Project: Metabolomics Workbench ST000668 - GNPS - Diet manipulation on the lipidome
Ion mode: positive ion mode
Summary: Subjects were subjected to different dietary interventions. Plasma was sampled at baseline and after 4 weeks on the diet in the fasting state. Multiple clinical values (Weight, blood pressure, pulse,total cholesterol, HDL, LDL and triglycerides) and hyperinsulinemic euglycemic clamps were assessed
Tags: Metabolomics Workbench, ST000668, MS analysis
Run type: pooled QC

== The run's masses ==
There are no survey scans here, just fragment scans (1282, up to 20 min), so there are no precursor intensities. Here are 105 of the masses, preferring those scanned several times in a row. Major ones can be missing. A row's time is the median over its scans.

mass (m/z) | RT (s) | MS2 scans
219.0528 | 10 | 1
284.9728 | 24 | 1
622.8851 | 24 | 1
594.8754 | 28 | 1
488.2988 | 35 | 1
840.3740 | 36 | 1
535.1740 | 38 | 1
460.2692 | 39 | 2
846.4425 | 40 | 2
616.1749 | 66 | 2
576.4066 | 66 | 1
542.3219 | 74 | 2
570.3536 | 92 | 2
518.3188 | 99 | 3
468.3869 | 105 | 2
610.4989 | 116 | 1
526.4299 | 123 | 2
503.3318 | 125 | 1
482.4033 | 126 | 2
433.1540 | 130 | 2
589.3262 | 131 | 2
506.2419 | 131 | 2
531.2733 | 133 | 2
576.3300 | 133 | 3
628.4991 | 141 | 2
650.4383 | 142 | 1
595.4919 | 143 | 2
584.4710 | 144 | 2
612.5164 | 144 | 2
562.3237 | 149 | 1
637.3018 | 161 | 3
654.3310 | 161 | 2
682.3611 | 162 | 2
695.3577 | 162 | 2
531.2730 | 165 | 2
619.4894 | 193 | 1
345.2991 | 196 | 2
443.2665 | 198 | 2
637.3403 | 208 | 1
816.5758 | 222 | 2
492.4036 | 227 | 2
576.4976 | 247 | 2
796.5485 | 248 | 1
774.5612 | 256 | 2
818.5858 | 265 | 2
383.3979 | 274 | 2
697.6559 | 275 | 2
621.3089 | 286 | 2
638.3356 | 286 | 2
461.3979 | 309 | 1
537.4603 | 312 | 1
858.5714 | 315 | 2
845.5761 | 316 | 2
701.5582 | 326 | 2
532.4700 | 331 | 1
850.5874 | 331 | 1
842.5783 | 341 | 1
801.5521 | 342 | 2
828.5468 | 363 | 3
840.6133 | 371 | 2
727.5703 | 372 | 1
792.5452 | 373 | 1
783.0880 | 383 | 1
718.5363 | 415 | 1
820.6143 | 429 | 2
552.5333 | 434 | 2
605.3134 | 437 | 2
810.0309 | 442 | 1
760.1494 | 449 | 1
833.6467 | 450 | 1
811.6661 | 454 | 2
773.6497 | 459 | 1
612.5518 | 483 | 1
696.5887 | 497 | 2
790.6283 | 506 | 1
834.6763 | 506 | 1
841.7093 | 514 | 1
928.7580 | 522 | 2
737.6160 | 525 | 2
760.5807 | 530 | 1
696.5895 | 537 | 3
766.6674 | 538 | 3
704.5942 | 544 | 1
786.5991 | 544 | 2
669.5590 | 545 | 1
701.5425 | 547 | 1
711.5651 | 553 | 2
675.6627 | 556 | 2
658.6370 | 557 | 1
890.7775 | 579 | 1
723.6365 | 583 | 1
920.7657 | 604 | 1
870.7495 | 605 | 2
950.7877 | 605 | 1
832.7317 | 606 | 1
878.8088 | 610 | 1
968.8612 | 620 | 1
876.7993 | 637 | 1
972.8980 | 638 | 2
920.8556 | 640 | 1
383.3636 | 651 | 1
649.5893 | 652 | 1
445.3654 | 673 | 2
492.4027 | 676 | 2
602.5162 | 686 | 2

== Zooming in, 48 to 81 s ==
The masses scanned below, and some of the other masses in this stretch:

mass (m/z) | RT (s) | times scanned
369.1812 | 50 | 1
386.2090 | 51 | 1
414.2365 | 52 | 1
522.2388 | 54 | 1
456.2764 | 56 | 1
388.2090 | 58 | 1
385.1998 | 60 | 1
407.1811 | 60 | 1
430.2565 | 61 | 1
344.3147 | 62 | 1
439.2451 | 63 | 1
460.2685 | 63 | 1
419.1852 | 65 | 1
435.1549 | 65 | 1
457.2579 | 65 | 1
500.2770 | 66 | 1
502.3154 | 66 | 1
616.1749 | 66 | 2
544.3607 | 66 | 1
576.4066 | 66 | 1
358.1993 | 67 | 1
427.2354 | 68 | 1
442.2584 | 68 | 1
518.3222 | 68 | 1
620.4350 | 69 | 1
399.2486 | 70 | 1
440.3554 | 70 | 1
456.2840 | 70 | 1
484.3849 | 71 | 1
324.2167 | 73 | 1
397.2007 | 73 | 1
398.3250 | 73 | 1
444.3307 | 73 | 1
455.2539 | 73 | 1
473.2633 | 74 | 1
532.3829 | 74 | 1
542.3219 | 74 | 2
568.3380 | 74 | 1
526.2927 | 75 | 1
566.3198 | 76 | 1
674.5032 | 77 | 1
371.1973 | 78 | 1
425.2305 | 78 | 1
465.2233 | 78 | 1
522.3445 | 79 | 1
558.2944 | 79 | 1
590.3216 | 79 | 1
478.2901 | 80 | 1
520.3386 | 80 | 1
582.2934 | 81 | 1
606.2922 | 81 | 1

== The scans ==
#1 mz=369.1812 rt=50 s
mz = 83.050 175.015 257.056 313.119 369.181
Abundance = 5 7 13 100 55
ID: Tentative composition C21H25N2O4+. (p = 0.73).
Peak formulas, by exact mass: 83.050 C5H7O+; 257.056 C13H9N2O4+; 313.119 C17H17N2O4+; 369.181 precursor

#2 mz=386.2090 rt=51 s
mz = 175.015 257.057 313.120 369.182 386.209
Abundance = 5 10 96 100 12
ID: Tentative composition C19H33NO5P+. (p = 0.57).
Peak formulas, by exact mass: 175.015 C6H8O4P+; 257.057 C11H14O5P+; 313.120 C15H22O5P+; 369.182 C19H30O5P+; 386.209 precursor

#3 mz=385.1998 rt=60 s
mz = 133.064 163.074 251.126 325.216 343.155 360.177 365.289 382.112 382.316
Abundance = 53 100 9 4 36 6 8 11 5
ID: Ion formula C23H29O5+; adduct and structure open. A better scan would help confirm this. (p = 0.97).
Peak formulas, by exact mass: 133.064 C9H9O+; 163.074 C10H11O2+; 251.126 C14H19O4+; 343.155 C20H23O5+

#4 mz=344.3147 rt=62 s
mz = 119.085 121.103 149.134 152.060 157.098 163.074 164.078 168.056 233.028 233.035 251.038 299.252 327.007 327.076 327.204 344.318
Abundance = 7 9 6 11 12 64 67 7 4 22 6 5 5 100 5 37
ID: Tentative composition C20H42NO3+. A better scan would help confirm this. Some main peaks are unassigned, so the spectrum may be mixed.

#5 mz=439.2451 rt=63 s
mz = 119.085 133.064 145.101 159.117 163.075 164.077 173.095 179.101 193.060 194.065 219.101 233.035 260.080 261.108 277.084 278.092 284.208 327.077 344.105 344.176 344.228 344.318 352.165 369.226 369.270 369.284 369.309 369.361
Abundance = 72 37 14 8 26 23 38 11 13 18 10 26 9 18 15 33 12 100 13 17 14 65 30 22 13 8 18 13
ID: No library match. No formula scored well. Low-mass fragments fit 159.117 C12H15+, 145.101 C11H13+, 119.085 C9H11+.

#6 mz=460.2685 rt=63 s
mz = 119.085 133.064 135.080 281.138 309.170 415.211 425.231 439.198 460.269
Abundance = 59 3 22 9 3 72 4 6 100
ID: Tentative composition C26H38NO6+. (p = 0.59).
Peak formulas, by exact mass: 119.085 C9H11+; 133.064 C9H9O+; 135.080 C9H11O+; 281.138 C15H21O5+; 309.170 C17H25O5+; 415.211 C24H31O6+; 425.231 C26H33O5+; 460.269 precursor

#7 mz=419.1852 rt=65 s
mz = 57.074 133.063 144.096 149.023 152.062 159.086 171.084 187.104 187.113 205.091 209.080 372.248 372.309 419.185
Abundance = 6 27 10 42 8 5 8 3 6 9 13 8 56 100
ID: Tentative composition C24H28NaO5+. This ion alone may not settle the call.

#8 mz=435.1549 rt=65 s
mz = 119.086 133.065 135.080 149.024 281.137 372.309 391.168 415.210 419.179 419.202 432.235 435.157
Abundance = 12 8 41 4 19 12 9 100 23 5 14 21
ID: Tentative composition C24H28KO5+. This ion alone may not settle the call. Some main peaks are unassigned, so the spectrum may be mixed.

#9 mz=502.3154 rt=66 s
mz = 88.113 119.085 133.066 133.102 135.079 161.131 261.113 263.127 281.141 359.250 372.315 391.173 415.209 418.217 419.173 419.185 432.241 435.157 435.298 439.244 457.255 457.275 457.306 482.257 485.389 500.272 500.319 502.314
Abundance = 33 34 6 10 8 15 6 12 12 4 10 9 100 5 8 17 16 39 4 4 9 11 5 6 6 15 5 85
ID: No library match. No formula scored well. Low-mass fragments fit 133.102 C10H13+, 119.085 C9H11+.

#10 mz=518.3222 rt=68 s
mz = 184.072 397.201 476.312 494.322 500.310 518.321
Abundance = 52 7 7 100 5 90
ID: [M+H]+ of LPC 18:3, C26H48NO7P (rule-based lipid annotation). The chain is known only by its carbons and double bonds.
Peak formulas, by exact mass: 184.072 C5H15NO4P+; 476.312 C24H47NO6P+; 500.310 C26H47NO6P+; 518.321 precursor

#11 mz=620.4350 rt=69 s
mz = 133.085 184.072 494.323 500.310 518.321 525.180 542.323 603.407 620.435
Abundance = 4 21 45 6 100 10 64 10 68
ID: Tentative composition C32H62NO10+. The call may need more than this one scan. Some main peaks are unassigned, so the spectrum may be mixed.

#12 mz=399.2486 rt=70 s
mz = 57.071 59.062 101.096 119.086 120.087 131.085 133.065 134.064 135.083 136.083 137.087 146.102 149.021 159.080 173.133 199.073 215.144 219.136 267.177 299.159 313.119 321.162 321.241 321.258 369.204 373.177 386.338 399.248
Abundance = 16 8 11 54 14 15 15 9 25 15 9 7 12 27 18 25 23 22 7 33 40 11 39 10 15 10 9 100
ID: [M+H]+ of C18H39O7P; best candidate, uncertain: Tri(butoxyethyl)phosphate, CCCCOCCOP(=O)(OCCOCCCC)OCCOCCCC. (p = 0.52). Likely class: Organic phosphoric acids and derivatives. A better scan would help confirm this.
Peak formulas, by exact mass: 57.071 C4H9+; 101.096 C6H13O+; 119.086 C9H11+; 131.085 C10H11+; 133.065 C9H9O+; 159.080 C11H11O+; 173.133 C13H17+; 199.073 C6H16O5P+; 215.144 C15H19O+; 219.136 C14H19O2+; 299.159 C12H28O6P+; 369.204 C16H34O7P+; 399.248 precursor
Possible structures for C18H39O7P [M+H]+ (probability): Tri(butoxyethyl)phosphate, CCCCOCCOP(=O)(OCCOCCCC)OCCOCCCC, p=59%; tris[2-(2-methylpropoxy)ethyl] phosphate, CC(C)COCCOP(=O)(OCCOCC(C)C)OCCOCC(C)C, p=6%; tris(3-propoxypropyl) phosphate, CCCOCCCOP(=O)(OCCCOCCC)OCCCOCCC, p=3%; none of these, p=32%

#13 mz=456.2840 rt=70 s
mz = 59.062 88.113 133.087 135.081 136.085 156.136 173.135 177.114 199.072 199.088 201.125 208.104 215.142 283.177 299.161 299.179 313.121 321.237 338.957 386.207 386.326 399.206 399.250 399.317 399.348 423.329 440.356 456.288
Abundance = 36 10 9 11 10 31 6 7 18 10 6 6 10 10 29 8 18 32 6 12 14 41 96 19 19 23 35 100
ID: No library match. No formula scored well. Low-mass fragments fit 135.081 C9H11O+, 88.113 C5H14N+.

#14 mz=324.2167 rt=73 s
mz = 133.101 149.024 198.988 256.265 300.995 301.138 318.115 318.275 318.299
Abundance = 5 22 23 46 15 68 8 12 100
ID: Tentative composition C18H30NO4+. A better scan would help confirm this. Some main peaks are unassigned, so the spectrum may be mixed.

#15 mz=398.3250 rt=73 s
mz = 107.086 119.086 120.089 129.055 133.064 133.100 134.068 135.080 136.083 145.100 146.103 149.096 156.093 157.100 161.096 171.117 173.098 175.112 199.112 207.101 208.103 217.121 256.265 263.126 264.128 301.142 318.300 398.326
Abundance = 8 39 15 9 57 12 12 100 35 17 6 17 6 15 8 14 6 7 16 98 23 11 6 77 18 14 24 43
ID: Tentative composition C23H44NO4+. (p = 0.57).
Peak formulas, by exact mass: 107.086 C8H11+; 119.086 C9H11+; 129.055 C6H9O3+; 133.064 C9H9O+; 133.100 C10H13+; 135.080 C9H11O+; 145.100 C11H13+; 149.096 C10H13O+; 157.100 C12H13+; 161.096 C11H13O+; 171.117 C13H15+; 175.112 C12H15O+; 199.112 C14H15O+; 207.101 C12H15O3+; 217.121 C14H17O2+; 256.265 C16H34NO+; 318.300 C18H40NO3+; 398.326 precursor

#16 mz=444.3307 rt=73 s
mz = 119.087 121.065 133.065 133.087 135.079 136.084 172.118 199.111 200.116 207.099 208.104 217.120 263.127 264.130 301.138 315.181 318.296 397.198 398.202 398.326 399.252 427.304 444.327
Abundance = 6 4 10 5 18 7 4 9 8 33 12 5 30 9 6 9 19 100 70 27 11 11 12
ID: Ion formula C24H46NO6+; adduct and structure open. A better scan would help confirm this. Some main peaks are unassigned, so the spectrum may be mixed.

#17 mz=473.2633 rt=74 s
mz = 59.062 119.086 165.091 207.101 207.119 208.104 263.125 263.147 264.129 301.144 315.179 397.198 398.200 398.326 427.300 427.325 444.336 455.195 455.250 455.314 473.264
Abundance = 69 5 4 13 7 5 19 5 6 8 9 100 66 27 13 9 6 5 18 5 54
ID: Tentative composition C22H43NaO7P+. This ion alone may not settle the call. Some main peaks are unassigned, so the spectrum may be mixed.

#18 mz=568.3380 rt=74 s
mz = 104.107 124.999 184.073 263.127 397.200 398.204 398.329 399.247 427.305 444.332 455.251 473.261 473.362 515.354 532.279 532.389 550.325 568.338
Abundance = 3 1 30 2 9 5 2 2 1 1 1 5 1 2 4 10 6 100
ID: lysophosphatidylcholine; LPC 22:6; C30H50NO7P; [M+H]+. The chain is known only by its carbons and double bonds.
Peak formulas, by exact mass: 104.107 C5H14NO+; 124.999 C2H6O4P+; 184.073 C5H15NO4P+; 263.127 C15H19O4+; 399.247 C18H40O7P+; 455.251 C24H40O6P+; 473.261 C24H42O7P+; 473.362 C30H49O4+; 550.325 C30H49NO6P+; 568.338 precursor

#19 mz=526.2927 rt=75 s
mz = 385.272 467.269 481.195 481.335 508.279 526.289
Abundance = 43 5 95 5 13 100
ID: [M+H]+ of LPE 22:6, C27H44NO7P (rule-based lipid annotation). The chain is known only by its carbons and double bonds.
Peak formulas, by exact mass: 508.279 C27H43NO6P+; 526.289 precursor

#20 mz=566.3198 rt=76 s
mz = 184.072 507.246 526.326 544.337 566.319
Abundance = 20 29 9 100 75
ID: Ion formula C28H50NNaO7P+; adduct and structure open.

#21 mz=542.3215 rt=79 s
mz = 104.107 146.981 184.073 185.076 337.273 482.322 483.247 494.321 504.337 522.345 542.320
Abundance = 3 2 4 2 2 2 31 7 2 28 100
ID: Ion C26H50NNaO7P+, likely [M+Na]+ of C26H50NO7P; structure open. (p = 0.96). Likely class: Glycerophospholipids.
Peak formulas, by exact mass: 104.107 C5H14NO+; 146.981 C2H5NaO4P+; 482.322 C23H49NO7P+; 483.247 C23H41NaO7P+; 542.320 precursor

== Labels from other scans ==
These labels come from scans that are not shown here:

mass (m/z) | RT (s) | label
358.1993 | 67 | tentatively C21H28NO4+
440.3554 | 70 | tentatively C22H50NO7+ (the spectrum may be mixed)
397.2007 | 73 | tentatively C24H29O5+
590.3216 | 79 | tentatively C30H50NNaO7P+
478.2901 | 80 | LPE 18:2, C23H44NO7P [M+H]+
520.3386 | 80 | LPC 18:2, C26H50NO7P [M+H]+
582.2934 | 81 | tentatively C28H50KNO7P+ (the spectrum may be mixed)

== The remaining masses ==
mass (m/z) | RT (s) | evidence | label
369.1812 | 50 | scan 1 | tentatively C21H25N2O4+
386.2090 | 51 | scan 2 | tentatively C19H33NO5P+
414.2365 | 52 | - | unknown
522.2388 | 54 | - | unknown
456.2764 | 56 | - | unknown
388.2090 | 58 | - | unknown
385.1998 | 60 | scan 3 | probably C23H29O5+
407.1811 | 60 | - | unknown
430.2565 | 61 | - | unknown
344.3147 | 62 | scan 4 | tentatively C20H42NO3+ (the spectrum may be mixed)
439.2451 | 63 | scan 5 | unknown
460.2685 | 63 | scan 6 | tentatively C26H38NO6+
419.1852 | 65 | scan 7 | tentatively C24H28NaO5+
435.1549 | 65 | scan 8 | tentatively C24H28KO5+ (the spectrum may be mixed)
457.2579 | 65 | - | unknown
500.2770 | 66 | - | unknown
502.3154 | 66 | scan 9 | unknown
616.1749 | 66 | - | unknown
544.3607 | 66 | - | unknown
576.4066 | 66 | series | likely an ethoxylated polymer, one of a series 44.026 Da apart in neutral mass
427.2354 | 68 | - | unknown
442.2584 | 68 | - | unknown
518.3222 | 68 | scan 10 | LPC 18:3, C26H48NO7P [M+H]+
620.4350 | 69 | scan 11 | tentatively C32H62NO10+ (the spectrum may be mixed), in a PEG-type series, so probably a contaminant
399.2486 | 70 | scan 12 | tentatively Tri(butoxyethyl)phosphate, C18H39O7P [M+H]+, usually a lab contaminant
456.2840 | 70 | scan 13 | unknown
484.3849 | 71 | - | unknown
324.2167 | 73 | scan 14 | tentatively C18H30NO4+ (the spectrum may be mixed)
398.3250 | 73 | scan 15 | tentatively C23H44NO4+
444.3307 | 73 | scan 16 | probably C24H46NO6+ (the spectrum may be mixed), in a PEG-type series, so probably a contaminant
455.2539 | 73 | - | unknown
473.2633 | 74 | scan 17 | tentatively C22H43NaO7P+ (the spectrum may be mixed)
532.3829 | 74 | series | likely an ethoxylated polymer, one of a series 44.026 Da apart in neutral mass
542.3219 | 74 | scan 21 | probably C26H50NO7P [M+Na]+
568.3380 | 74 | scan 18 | LPC 22:6, C30H50NO7P [M+H]+
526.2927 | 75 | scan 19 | LPE 22:6, C27H44NO7P [M+H]+
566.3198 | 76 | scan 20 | probably C28H50NNaO7P+
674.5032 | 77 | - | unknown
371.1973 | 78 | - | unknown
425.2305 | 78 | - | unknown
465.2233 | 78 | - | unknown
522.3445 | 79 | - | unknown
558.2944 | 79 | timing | probably [M+K]+ of the molecule that gives 520.3386 (LPC 18:2)
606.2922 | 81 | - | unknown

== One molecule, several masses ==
- At 80 s, 2 masses probably come from one molecule, LPC 18:2 (C26H50NO7P): 520.3386 [M+H]+ and 558.2944 [M+K]+.